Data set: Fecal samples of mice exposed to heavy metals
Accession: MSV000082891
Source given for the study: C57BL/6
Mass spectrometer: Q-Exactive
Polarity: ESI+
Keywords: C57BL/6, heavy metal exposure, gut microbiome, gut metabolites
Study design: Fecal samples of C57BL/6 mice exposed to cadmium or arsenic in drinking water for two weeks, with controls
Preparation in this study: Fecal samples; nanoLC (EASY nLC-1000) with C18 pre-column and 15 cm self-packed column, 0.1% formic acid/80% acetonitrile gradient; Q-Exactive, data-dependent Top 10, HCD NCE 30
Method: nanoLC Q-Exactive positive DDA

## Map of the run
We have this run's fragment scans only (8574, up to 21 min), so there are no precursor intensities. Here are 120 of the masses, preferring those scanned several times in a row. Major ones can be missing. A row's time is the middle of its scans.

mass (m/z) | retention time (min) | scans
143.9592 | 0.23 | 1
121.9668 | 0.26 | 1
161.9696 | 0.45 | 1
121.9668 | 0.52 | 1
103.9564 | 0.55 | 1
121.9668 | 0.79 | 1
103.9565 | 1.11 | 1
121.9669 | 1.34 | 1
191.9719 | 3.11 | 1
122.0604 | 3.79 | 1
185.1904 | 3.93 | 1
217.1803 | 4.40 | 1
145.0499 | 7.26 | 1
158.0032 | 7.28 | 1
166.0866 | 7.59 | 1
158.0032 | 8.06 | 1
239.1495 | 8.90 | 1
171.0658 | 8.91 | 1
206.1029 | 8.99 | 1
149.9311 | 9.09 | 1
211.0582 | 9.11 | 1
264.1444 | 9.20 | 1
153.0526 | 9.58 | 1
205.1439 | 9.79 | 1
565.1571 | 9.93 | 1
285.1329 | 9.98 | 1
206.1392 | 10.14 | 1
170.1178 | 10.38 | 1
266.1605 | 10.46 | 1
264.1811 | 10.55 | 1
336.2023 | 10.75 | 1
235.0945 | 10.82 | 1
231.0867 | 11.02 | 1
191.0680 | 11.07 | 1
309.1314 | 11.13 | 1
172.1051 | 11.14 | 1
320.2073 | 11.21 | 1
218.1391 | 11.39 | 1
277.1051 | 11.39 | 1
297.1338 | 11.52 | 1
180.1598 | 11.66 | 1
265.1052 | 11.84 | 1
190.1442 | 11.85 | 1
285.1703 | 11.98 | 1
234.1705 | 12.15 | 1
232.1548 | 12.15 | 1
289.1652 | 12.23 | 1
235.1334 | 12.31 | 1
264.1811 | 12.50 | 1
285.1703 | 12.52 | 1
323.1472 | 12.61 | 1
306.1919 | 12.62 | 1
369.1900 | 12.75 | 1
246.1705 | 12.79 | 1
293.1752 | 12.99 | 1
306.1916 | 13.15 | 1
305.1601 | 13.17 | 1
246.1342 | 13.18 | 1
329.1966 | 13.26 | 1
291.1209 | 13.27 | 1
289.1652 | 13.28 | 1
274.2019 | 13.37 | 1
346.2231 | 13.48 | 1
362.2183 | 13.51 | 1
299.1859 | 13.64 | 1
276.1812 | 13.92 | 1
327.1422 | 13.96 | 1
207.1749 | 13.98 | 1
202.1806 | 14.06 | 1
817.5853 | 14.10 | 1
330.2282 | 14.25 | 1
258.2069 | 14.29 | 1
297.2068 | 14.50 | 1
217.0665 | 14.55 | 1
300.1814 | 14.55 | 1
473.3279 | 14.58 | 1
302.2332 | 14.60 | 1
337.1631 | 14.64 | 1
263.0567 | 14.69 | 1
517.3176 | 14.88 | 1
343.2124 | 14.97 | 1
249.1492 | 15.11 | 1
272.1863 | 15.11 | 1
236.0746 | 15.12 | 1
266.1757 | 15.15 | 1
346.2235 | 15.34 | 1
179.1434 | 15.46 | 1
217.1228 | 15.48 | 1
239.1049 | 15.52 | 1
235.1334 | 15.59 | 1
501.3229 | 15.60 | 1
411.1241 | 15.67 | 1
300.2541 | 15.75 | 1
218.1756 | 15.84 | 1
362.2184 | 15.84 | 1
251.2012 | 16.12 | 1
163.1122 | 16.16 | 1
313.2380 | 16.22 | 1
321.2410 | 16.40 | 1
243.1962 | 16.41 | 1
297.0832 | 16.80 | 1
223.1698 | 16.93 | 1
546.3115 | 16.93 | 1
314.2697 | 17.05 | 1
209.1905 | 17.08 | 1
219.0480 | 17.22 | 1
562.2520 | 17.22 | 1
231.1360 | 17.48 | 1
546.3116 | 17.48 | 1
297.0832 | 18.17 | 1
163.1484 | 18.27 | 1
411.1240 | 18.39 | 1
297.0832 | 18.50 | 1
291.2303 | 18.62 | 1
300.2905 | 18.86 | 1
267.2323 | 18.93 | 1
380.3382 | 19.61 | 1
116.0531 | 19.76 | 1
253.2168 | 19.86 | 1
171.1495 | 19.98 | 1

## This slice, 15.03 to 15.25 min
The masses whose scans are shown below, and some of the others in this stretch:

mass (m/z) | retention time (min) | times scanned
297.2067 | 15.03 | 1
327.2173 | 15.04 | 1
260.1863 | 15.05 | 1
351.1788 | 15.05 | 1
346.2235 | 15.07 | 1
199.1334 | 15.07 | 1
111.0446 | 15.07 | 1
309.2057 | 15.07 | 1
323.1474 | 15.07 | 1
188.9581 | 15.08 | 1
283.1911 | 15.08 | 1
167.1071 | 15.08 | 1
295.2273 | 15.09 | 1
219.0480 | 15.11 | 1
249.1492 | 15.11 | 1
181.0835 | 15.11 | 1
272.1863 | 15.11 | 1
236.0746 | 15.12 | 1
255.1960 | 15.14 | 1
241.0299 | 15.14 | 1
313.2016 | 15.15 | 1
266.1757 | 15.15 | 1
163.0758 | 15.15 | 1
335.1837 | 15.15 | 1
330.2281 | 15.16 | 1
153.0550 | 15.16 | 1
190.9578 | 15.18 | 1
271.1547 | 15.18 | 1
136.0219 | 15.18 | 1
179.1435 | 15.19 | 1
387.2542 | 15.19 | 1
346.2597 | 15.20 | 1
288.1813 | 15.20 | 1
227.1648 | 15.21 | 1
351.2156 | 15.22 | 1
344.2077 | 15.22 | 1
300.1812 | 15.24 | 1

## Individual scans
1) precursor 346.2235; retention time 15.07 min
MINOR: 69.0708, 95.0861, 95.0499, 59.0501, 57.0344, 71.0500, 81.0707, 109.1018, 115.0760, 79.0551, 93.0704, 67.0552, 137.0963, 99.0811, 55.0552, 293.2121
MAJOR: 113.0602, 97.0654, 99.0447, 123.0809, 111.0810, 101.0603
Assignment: C17H32NO6+; most likely C17H28O6 as [M+NH4]+. No structure assigned. Confidence 0.87.
Peaks: 55.0552 C4H7+; 57.0344 C3H5O+; 59.0501 C3H7O+; 67.0552 C5H7+; 69.0708 C5H9+; 71.0500 C4H7O+; 79.0551 C6H7+; 81.0707 C6H9+; 93.0704 C7H9+; 95.0499 C6H7O+; 95.0861 C7H11+; 97.0654 C6H9O+; 99.0447 C5H7O2+; 99.0811 C6H11O+; 101.0603 C5H9O2+; 109.1018 C8H13+; 111.0810 C7H11O+; 113.0602 C6H9O2+; 115.0760 C6H11O2+; 123.0809 C8H11O+; 137.0963 C9H13O+

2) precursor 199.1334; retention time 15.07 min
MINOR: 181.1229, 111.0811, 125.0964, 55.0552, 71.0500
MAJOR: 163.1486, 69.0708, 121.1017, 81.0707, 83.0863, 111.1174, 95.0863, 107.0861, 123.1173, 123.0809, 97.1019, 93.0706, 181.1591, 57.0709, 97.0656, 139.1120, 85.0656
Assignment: C11H19O3+; most likely C11H18O3 as [M+H]+. No structure assigned. Confidence 0.81.
Peaks: 55.0552 C4H7+; 57.0709 C4H9+; 69.0708 C5H9+; 71.0500 C4H7O+; 81.0707 C6H9+; 83.0863 C6H11+; 85.0656 C5H9O+; 93.0706 C7H9+; 95.0863 C7H11+; 97.0656 C6H9O+; 97.1019 C7H13+; 107.0861 C8H11+; 111.0811 C7H11O+; 111.1174 C8H15+; 121.1017 C9H13+; 123.0809 C8H11O+; 123.1173 C9H15+; 125.0964 C8H13O+; 139.1120 C9H15O+; 181.1229 C11H17O2+

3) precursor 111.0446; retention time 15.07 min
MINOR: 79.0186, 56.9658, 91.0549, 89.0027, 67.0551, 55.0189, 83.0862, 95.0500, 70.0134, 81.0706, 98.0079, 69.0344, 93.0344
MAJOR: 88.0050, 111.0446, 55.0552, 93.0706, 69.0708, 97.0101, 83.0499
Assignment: C6H7O2+; most likely C6H6O2 as [M+H]+. No structure assigned.

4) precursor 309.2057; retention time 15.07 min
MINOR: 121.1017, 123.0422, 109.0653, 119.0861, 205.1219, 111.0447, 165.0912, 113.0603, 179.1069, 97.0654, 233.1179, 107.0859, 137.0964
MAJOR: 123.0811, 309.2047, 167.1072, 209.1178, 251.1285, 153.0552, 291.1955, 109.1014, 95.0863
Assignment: Losses from the precursor: H2O to 291.1955. Candidate ion formulas, none certain: C18H29O4+ 0.71. If C18H29O4+: assigned ions: 251.1285 C14H19O4+, 209.1178 C12H17O3+, 179.1069 C11H15O2+, 167.1072 C10H15O2+, 165.0912 C10H13O2+, 153.0552 C8H9O3+, 137.0964 C9H13O+, 123.0811 C8H11O+, 121.1017 C9H13+, 119.0861 C9H11+, 113.0603 C6H9O2+, 111.0447 C6H7O2+, 109.1014 C8H13+, 109.0653 C7H9O+, 107.0859 C8H11+, 97.0654 C6H9O+, 95.0863 C7H11+. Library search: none. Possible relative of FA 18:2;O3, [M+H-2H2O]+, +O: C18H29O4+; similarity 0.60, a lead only.

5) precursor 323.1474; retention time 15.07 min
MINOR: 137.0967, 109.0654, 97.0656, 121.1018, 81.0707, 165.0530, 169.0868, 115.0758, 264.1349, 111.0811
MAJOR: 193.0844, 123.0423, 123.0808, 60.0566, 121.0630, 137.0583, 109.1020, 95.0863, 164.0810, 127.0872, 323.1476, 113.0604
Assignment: Ion formula probably C15H24NaO6+. Confidence 0.60.
Peaks: 81.0707 C6H9+; 95.0863 C7H11+; 97.0656 C6H9O+; 109.0654 C7H9O+; 109.1020 C8H13+; 111.0811 C7H11O+; 113.0604 C6H9O2+; 115.0758 C6H11O2+; 121.0630 C6H10NaO+; 121.1018 C9H13+; 123.0423 C5H8NaO2+; 123.0808 C8H11O+; 137.0583 C6H10NaO2+; 137.0967 C9H13O+; 165.0530 C7H10NaO3+; 169.0868 C9H13O3+; 193.0844 C9H14NaO3+; 323.1476 C15H24NaO6+ precursor

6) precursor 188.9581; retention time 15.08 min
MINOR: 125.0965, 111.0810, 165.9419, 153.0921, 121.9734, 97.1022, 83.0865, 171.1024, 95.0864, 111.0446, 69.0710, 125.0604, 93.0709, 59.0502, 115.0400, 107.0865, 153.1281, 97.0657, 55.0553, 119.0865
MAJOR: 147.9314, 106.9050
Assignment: Reads as inorganic or metal-containing ion. Confidence 0.80.

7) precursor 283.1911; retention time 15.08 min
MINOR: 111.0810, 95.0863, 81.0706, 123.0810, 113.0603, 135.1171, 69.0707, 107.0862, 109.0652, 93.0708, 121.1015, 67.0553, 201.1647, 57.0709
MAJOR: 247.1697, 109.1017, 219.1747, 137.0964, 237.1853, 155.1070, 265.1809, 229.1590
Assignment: Ion formula C16H27O4+; adduct and structure open. Confidence 0.99.
Peaks: 57.0709 C4H9+; 67.0553 C5H7+; 69.0707 C5H9+; 81.0706 C6H9+; 93.0708 C7H9+; 95.0863 C7H11+; 107.0862 C8H11+; 109.0652 C7H9O+; 109.1017 C8H13+; 111.0810 C7H11O+; 113.0603 C6H9O2+; 121.1015 C9H13+; 123.0810 C8H11O+; 135.1171 C10H15+; 137.0964 C9H13O+; 155.1070 C9H15O2+; 201.1647 C15H21+; 219.1747 C15H23O+; 229.1590 C16H21O+; 237.1853 C15H25O2+; 247.1697 C16H23O2+; 265.1809 C16H25O3+

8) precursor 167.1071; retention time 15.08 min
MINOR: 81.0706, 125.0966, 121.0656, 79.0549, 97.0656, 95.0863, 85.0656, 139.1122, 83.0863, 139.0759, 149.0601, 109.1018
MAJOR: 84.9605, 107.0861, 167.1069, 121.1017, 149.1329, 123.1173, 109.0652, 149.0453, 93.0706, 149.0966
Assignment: Ion formula C10H15O2+; adduct and structure open. A better scan would help confirm this. Confidence 0.97.
Peaks: 79.0549 C6H7+; 81.0706 C6H9+; 83.0863 C6H11+; 85.0656 C5H9O+; 93.0706 C7H9+; 95.0863 C7H11+; 97.0656 C6H9O+; 107.0861 C8H11+; 109.0652 C7H9O+; 109.1018 C8H13+; 121.0656 C8H9O+; 121.1017 C9H13+; 123.1173 C9H15+; 125.0966 C8H13O+; 139.0759 C8H11O2+; 139.1122 C9H15O+; 149.0966 C10H13O+; 167.1069 C10H15O2+ precursor

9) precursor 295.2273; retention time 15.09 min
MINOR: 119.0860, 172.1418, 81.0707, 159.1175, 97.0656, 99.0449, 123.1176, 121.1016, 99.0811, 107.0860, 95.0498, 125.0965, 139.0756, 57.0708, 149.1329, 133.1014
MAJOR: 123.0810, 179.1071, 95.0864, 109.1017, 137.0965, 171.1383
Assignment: Ion formula C18H31O3+; adduct and structure open. Confidence 1.00.
Peaks: 57.0708 C4H9+; 81.0707 C6H9+; 95.0498 C6H7O+; 95.0864 C7H11+; 97.0656 C6H9O+; 99.0449 C5H7O2+; 99.0811 C6H11O+; 107.0860 C8H11+; 109.1017 C8H13+; 119.0860 C9H11+; 121.1016 C9H13+; 123.0810 C8H11O+; 123.1176 C9H15+; 125.0965 C8H13O+; 133.1014 C10H13+; 137.0965 C9H13O+; 139.0756 C8H11O2+; 149.1329 C11H17+; 159.1175 C12H15+; 171.1383 C10H19O2+; 179.1071 C11H15O2+

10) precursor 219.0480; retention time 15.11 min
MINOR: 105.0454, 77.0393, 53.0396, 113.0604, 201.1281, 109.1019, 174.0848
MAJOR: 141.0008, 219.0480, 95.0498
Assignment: [M+H]+ of C12H10O2S, probably Diphenylsulfone, O=S(=O)(c1ccccc1)c1ccccc1. Confidence 0.74. Likely class: Benzene and substituted derivatives.
Possible structures for C12H10O2S [M+H]+ (probability): Diphenylsulfone, O=S(=O)(c1ccccc1)c1ccccc1: 0.74; other: 0.26
Peaks: 53.0396 C4H5+; 77.0393 C6H5+ phenyl; 95.0498 C6H7O+; 141.0008 C6H5O2S+; 219.0480 C12H11O2S+ precursor

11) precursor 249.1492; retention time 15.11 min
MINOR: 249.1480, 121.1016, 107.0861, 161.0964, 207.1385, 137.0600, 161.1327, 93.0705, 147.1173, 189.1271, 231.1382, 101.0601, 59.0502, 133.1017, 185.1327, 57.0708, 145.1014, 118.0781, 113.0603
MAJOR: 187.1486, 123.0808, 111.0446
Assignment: Ion formula C15H21O3+; adduct and structure open. Confidence 1.00.
Peaks: 57.0708 C4H9+; 59.0502 C3H7O+; 93.0705 C7H9+; 101.0601 C5H9O2+; 107.0861 C8H11+; 111.0446 C6H7O2+; 121.1016 C9H13+; 123.0808 C8H11O+; 133.1017 C10H13+; 137.0600 C8H9O2+; 145.1014 C11H13+; 147.1173 C11H15+; 161.0964 C11H13O+; 161.1327 C12H17+; 185.1327 C14H17+; 187.1486 C14H19+; 207.1385 C13H19O2+; 231.1382 C15H19O2+; 249.1480 C15H21O3+ precursor

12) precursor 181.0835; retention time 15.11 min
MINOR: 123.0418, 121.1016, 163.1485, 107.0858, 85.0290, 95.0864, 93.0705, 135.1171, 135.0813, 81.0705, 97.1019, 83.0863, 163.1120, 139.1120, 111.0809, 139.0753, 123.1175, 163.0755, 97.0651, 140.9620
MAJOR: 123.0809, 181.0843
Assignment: Ion formula probably C8H14NaO3+. The call may need more than this one scan. Confidence 0.72.
Peaks: 81.0705 C6H9+; 83.0863 C6H11+; 85.0290 C4H5O2+; 93.0705 C7H9+; 95.0864 C7H11+; 97.0651 C6H9O+; 97.1019 C7H13+; 107.0858 C8H11+; 111.0809 C7H11O+; 123.0418 C5H8NaO2+; 123.0809 C8H11O+; 139.0753 C8H11O2+; 181.0843 C8H14NaO3+ precursor

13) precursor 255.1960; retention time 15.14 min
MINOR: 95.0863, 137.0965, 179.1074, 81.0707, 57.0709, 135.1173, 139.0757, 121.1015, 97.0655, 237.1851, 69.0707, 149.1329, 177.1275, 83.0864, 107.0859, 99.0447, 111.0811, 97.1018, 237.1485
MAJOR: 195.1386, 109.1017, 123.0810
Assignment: C15H27O3+; most likely C15H26O3 as [M+H]+. No structure assigned. Confidence 0.80.
Peaks: 57.0709 C4H9+; 69.0707 C5H9+; 81.0707 C6H9+; 83.0864 C6H11+; 95.0863 C7H11+; 97.0655 C6H9O+; 97.1018 C7H13+; 99.0447 C5H7O2+; 107.0859 C8H11+; 109.1017 C8H13+; 111.0811 C7H11O+; 121.1015 C9H13+; 123.0810 C8H11O+; 135.1173 C10H15+; 137.0965 C9H13O+; 139.0757 C8H11O2+; 149.1329 C11H17+; 195.1386 C12H19O2+; 237.1851 C15H25O2+

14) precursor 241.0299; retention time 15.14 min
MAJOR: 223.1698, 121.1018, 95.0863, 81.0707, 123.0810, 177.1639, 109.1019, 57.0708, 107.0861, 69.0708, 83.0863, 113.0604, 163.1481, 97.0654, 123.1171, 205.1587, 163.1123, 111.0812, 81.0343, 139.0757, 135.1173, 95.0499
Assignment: Elutes with scan 10, and the two masses fit one molecule, C12H10O2S, as [M+H]+ there and [M+Na]+ here. The ion is then C12H10NaO2S+.

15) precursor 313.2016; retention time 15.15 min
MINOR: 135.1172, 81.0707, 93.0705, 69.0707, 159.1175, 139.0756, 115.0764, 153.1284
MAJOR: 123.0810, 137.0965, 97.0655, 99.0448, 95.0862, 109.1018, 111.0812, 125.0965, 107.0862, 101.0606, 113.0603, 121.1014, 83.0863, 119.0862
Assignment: C17H29O5+; most likely C17H28O5 as [M+H]+. No structure assigned. Confidence 0.84.
Peaks: 69.0707 C5H9+; 81.0707 C6H9+; 83.0863 C6H11+; 93.0705 C7H9+; 95.0862 C7H11+; 97.0655 C6H9O+; 99.0448 C5H7O2+; 101.0606 C5H9O2+; 107.0862 C8H11+; 109.1018 C8H13+; 111.0812 C7H11O+; 113.0603 C6H9O2+; 115.0764 C6H11O2+; 119.0862 C9H11+; 121.1014 C9H13+; 123.0810 C8H11O+; 125.0965 C8H13O+; 135.1172 C10H15+; 137.0965 C9H13O+; 139.0756 C8H11O2+; 153.1284 C10H17O+; 159.1175 C12H15+

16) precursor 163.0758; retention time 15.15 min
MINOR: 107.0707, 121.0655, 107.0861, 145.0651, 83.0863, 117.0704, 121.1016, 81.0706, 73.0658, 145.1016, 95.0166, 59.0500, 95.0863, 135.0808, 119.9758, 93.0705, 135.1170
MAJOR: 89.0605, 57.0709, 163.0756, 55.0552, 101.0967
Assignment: Ion formula C10H11O2+; adduct and structure open.

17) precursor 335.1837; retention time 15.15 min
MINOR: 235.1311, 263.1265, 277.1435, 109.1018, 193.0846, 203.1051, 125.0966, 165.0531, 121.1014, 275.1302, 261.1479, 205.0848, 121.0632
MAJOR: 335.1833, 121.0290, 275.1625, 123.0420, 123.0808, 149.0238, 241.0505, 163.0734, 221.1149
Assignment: Elutes with scan 15, and the two masses fit one molecule, C17H28O5, as [M+H]+ there and [M+Na]+ here. So this ion is probably C17H28NaO5+.
Peaks: 109.1018 C8H13+; 121.0290 C7H5O2+; 121.0632 C6H10NaO+; 121.1014 C9H13+; 123.0420 C5H8NaO2+; 123.0808 C8H11O+; 125.0966 C8H13O+; 149.0238 C8H5O3+; 163.0734 C8H12NaO2+; 165.0531 C7H10NaO3+; 193.0846 C9H14NaO3+; 203.1051 C11H16NaO2+; 205.0848 C10H14NaO3+; 235.1311 C12H20NaO3+; 261.1479 C14H22NaO3+; 263.1265 C13H20NaO4+; 275.1625 C15H24NaO3+; 277.1435 C14H22NaO4+; 335.1833 C17H28NaO5+ precursor

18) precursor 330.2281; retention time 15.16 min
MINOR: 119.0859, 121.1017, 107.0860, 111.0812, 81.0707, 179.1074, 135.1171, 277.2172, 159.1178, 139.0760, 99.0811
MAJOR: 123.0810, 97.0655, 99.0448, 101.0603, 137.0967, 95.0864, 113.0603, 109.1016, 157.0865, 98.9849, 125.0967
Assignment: Comes out with scan 15, and together they fit one molecule, C17H28O5, as [M+H]+ there and [M+NH4]+ here. The ion is then C17H32NO5+.
Peaks: 81.0707 C6H9+; 95.0864 C7H11+; 97.0655 C6H9O+; 99.0448 C5H7O2+; 99.0811 C6H11O+; 101.0603 C5H9O2+; 107.0860 C8H11+; 109.1016 C8H13+; 111.0812 C7H11O+; 113.0603 C6H9O2+; 119.0859 C9H11+; 121.1017 C9H13+; 123.0810 C8H11O+; 125.0967 C8H13O+; 135.1171 C10H15+; 137.0967 C9H13O+; 139.0760 C8H11O2+; 157.0865 C8H13O3+; 159.1178 C12H15+; 179.1074 C11H15O2+

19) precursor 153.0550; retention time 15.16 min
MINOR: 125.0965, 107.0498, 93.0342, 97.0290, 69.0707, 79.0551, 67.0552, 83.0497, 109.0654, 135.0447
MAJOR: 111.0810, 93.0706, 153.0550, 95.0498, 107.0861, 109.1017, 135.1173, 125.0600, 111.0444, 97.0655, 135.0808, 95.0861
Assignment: Ion formula C8H9O3+; adduct and structure open. Confidence 1.00.
Peaks: 67.0552 C5H7+; 69.0707 C5H9+; 79.0551 C6H7+; 83.0497 C5H7O+; 93.0342 C6H5O+; 95.0498 C6H7O+; 97.0290 C5H5O2+; 97.0655 C6H9O+; 107.0498 C7H7O+; 109.0654 C7H9O+; 111.0444 C6H7O2+; 125.0600 C7H9O2+; 135.0447 C8H7O2+; 153.0550 C8H9O3+ precursor

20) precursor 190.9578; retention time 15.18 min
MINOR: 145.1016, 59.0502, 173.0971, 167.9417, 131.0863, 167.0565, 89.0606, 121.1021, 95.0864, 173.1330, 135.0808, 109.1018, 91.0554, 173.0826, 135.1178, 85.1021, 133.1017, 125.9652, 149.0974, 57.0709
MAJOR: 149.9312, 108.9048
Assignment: Formula: undetermined. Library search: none.

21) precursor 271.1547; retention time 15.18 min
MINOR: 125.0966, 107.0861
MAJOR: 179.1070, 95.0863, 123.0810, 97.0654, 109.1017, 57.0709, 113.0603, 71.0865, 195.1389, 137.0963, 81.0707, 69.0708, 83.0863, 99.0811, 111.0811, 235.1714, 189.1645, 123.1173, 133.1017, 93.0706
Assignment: C14H23O5+; most likely C14H22O5 as [M+H]+. No structure assigned. Confidence 0.74.
Peaks: 57.0709 C4H9+; 69.0708 C5H9+; 71.0865 C5H11+; 81.0707 C6H9+; 83.0863 C6H11+; 93.0706 C7H9+; 95.0863 C7H11+; 97.0654 C6H9O+; 99.0811 C6H11O+; 107.0861 C8H11+; 109.1017 C8H13+; 111.0811 C7H11O+; 113.0603 C6H9O2+; 123.0810 C8H11O+; 123.1173 C9H15+; 125.0966 C8H13O+; 133.1017 C10H13+; 137.0963 C9H13O+; 179.1070 C11H15O2+; 195.1389 C12H19O2+

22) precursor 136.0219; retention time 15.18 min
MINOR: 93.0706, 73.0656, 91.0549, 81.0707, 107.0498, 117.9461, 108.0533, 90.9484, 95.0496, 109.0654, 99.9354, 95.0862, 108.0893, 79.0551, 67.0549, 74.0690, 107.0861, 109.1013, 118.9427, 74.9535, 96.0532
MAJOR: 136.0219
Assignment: Ion formula probably C7H6NS+. The call may need more than this one scan.

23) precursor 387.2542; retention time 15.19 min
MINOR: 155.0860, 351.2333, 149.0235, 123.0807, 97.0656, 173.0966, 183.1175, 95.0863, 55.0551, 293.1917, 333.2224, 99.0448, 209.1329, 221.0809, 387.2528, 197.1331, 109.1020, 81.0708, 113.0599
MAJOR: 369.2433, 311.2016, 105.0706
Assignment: Ion formula C24H35O4+; adduct and structure open. Confidence 1.00. Likely class: Steroids and steroid derivatives.
Peaks: 55.0551 C4H7+; 81.0708 C6H9+; 95.0863 C7H11+; 97.0656 C6H9O+; 99.0448 C5H7O2+; 105.0706 C8H9+; 109.1020 C8H13+; 113.0599 C6H9O2+; 123.0807 C8H11O+; 149.0235 C8H5O3+; 155.0860 C12H11+; 173.0966 C12H13O+; 183.1175 C14H15+; 197.1331 C15H17+; 209.1329 C16H17+; 293.1917 C21H25O+; 311.2016 C21H27O2+; 333.2224 C24H29O+; 351.2333 C24H31O2+; 369.2433 C24H33O3+; 387.2528 C24H35O4+ precursor

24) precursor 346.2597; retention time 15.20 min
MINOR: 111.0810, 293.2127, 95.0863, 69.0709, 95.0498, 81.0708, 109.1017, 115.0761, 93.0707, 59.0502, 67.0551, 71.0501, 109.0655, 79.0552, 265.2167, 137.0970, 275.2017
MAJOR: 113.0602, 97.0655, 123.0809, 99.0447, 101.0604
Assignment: C18H36NO5+; most likely C18H32O5 as [M+NH4]+. No structure assigned. Confidence 0.85.
Peaks: 59.0502 C3H7O+; 67.0551 C5H7+; 69.0709 C5H9+; 71.0501 C4H7O+; 79.0552 C6H7+; 81.0708 C6H9+; 93.0707 C7H9+; 95.0498 C6H7O+; 95.0863 C7H11+; 97.0655 C6H9O+; 99.0447 C5H7O2+; 101.0604 C5H9O2+; 109.0655 C7H9O+; 109.1017 C8H13+; 111.0810 C7H11O+; 113.0602 C6H9O2+; 115.0761 C6H11O2+; 123.0809 C8H11O+; 137.0970 C9H13O+; 265.2167 C17H29O2+; 275.2017 C18H27O2+; 293.2127 C18H29O3+

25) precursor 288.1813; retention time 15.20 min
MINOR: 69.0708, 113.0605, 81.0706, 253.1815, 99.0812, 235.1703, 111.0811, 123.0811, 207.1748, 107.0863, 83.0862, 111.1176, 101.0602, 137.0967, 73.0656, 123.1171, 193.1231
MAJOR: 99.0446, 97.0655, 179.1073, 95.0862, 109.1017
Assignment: Ion formula probably C14H26NO5+. Confidence 0.75.
Peaks: 69.0708 C5H9+; 73.0656 C4H9O+; 81.0706 C6H9+; 83.0862 C6H11+; 95.0862 C7H11+; 97.0655 C6H9O+; 99.0446 C5H7O2+; 99.0812 C6H11O+; 101.0602 C5H9O2+; 107.0863 C8H11+; 109.1017 C8H13+; 111.0811 C7H11O+; 111.1176 C8H15+; 113.0605 C6H9O2+; 123.0811 C8H11O+; 123.1171 C9H15+; 137.0967 C9H13O+; 179.1073 C11H15O2+; 193.1231 C12H17O2+

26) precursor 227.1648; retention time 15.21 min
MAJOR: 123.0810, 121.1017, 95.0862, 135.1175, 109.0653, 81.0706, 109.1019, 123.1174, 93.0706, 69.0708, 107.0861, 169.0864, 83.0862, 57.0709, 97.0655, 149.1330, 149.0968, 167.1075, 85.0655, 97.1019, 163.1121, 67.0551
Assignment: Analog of 5-Dodecanolide (CCCCCCCC1CCCC(=O)O1); mass difference +27.9949, +CO. Likely C13H22O3, observed as [M+H]+. The formula is firmer than the structure.
Peaks: 57.0709 C4H9+; 67.0551 C5H7+; 69.0708 C5H9+; 81.0706 C6H9+; 83.0862 C6H11+; 85.0655 C5H9O+; 93.0706 C7H9+; 95.0862 C7H11+; 97.0655 C6H9O+; 97.1019 C7H13+; 107.0861 C8H11+; 109.0653 C7H9O+; 109.1019 C8H13+; 121.1017 C9H13+; 123.0810 C8H11O+; 123.1174 C9H15+; 135.1175 C10H15+; 149.0968 C10H13O+; 163.1121 C11H15O+; 167.1075 C10H15O2+; 169.0864 C9H13O3+

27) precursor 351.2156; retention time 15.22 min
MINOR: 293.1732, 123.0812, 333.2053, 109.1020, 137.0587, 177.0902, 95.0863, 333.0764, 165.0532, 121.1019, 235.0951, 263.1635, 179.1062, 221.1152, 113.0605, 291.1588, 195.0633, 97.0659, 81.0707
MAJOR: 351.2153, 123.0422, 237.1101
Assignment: Elutes with scan 24, and together they fit one molecule, C18H32O5, as [M+NH4]+ there and [M+Na]+ here. Without that clue: Losses from the precursor: H2O to 333.2053. Fragments with one fitting formula: 123.0812 C8H11O+, 121.1019 C9H13+, 113.0605 C6H9O2+, 109.1020 C8H13+, 97.0659 C6H9O+, 95.0863 C7H11+, 81.0707 C6H9+. Candidate ion formulas, none certain: C18H32NaO5+ 0.39. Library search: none.

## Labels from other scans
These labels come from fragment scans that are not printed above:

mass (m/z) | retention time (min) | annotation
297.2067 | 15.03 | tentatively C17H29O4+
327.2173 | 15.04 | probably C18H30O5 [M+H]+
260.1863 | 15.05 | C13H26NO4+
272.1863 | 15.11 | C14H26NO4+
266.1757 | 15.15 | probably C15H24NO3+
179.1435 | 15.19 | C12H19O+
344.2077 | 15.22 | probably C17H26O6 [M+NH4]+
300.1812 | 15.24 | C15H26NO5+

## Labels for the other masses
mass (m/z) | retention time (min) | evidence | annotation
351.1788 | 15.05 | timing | probably [M+Na]+ of the molecule that gives 346.2235 (C17H28O6)
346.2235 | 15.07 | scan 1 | probably C17H28O6 [M+NH4]+
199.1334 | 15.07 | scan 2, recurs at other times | probably C11H18O3 [M+H]+ (perhaps background, or a peak's tail)
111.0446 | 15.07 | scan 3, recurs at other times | probably C6H6O2 [M+H]+ (perhaps background, or a peak's tail)
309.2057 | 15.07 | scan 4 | unlabelled
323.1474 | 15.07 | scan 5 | tentatively C15H24NaO6+
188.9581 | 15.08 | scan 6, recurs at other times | probably an inorganic or metal-containing ion (perhaps background, or a peak's tail)
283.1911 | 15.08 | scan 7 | C16H27O4+
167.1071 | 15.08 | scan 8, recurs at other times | probably C10H15O2+ (perhaps background, or a peak's tail)
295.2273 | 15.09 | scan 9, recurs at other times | C18H31O3+ (perhaps background, or a peak's tail)
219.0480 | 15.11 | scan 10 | likely Diphenylsulfone, C12H10O2S [M+H]+, usually a lab contaminant
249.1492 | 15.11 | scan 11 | C15H21O3+
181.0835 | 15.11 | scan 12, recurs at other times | tentatively C8H14NaO3+ (perhaps background, or a peak's tail)
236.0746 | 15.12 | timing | probably [M+NH4]+ of the molecule that gives 219.0480 (likely Diphenylsulfone), usually a lab contaminant
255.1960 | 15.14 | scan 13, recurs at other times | probably C15H26O3 [M+H]+ (perhaps background, or a peak's tail)
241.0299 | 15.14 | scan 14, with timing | probably [M+Na]+ of the molecule that gives 219.0480 (likely Diphenylsulfone), usually a lab contaminant
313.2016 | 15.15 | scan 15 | probably C17H28O5 [M+H]+
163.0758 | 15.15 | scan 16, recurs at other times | probably C10H11O2+ (perhaps background, or a peak's tail)
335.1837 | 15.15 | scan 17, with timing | probably [M+Na]+ of the molecule that gives 313.2016 (C17H28O5)
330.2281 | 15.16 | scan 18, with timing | probably [M+NH4]+ of the molecule that gives 313.2016 (C17H28O5)
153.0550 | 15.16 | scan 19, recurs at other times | C8H9O3+ (perhaps background, or a peak's tail)
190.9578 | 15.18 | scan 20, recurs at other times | unlabelled (perhaps background, or a peak's tail)
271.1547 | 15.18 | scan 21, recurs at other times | probably C14H22O5 [M+H]+ (perhaps background, or a peak's tail)
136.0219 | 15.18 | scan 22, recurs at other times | tentatively C7H6NS+ (perhaps background, or a peak's tail)
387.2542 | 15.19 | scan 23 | C24H35O4+
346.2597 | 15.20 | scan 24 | probably C18H32O5 [M+NH4]+
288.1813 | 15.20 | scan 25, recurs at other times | tentatively C14H26NO5+ (perhaps background, or a peak's tail)
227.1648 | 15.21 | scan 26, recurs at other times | probably C13H22O3 [M+H]+ (perhaps background, or a peak's tail)
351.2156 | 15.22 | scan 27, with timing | probably [M+Na]+ of the molecule that gives 346.2597 (C18H32O5)

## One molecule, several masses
- At 15.07 min, 2 masses probably come from one molecule, C17H28O6: 346.2235 [M+NH4]+ and 351.1788 [M+Na]+.
- At 15.11 min, 3 masses probably come from one molecule, likely Diphenylsulfone (C12H10O2S), usually a lab contaminant: 219.0480 [M+H]+, 241.0299 [M+Na]+ and 236.0746 [M+NH4]+.
- At 15.15 min, 3 masses probably come from one molecule, C17H28O5: 313.2016 [M+H]+, 335.1837 [M+Na]+ and 330.2281 [M+NH4]+.
- At 15.20 min, 2 masses probably come from one molecule, C18H32O5: 346.2597 [M+NH4]+ and 351.2156 [M+Na]+.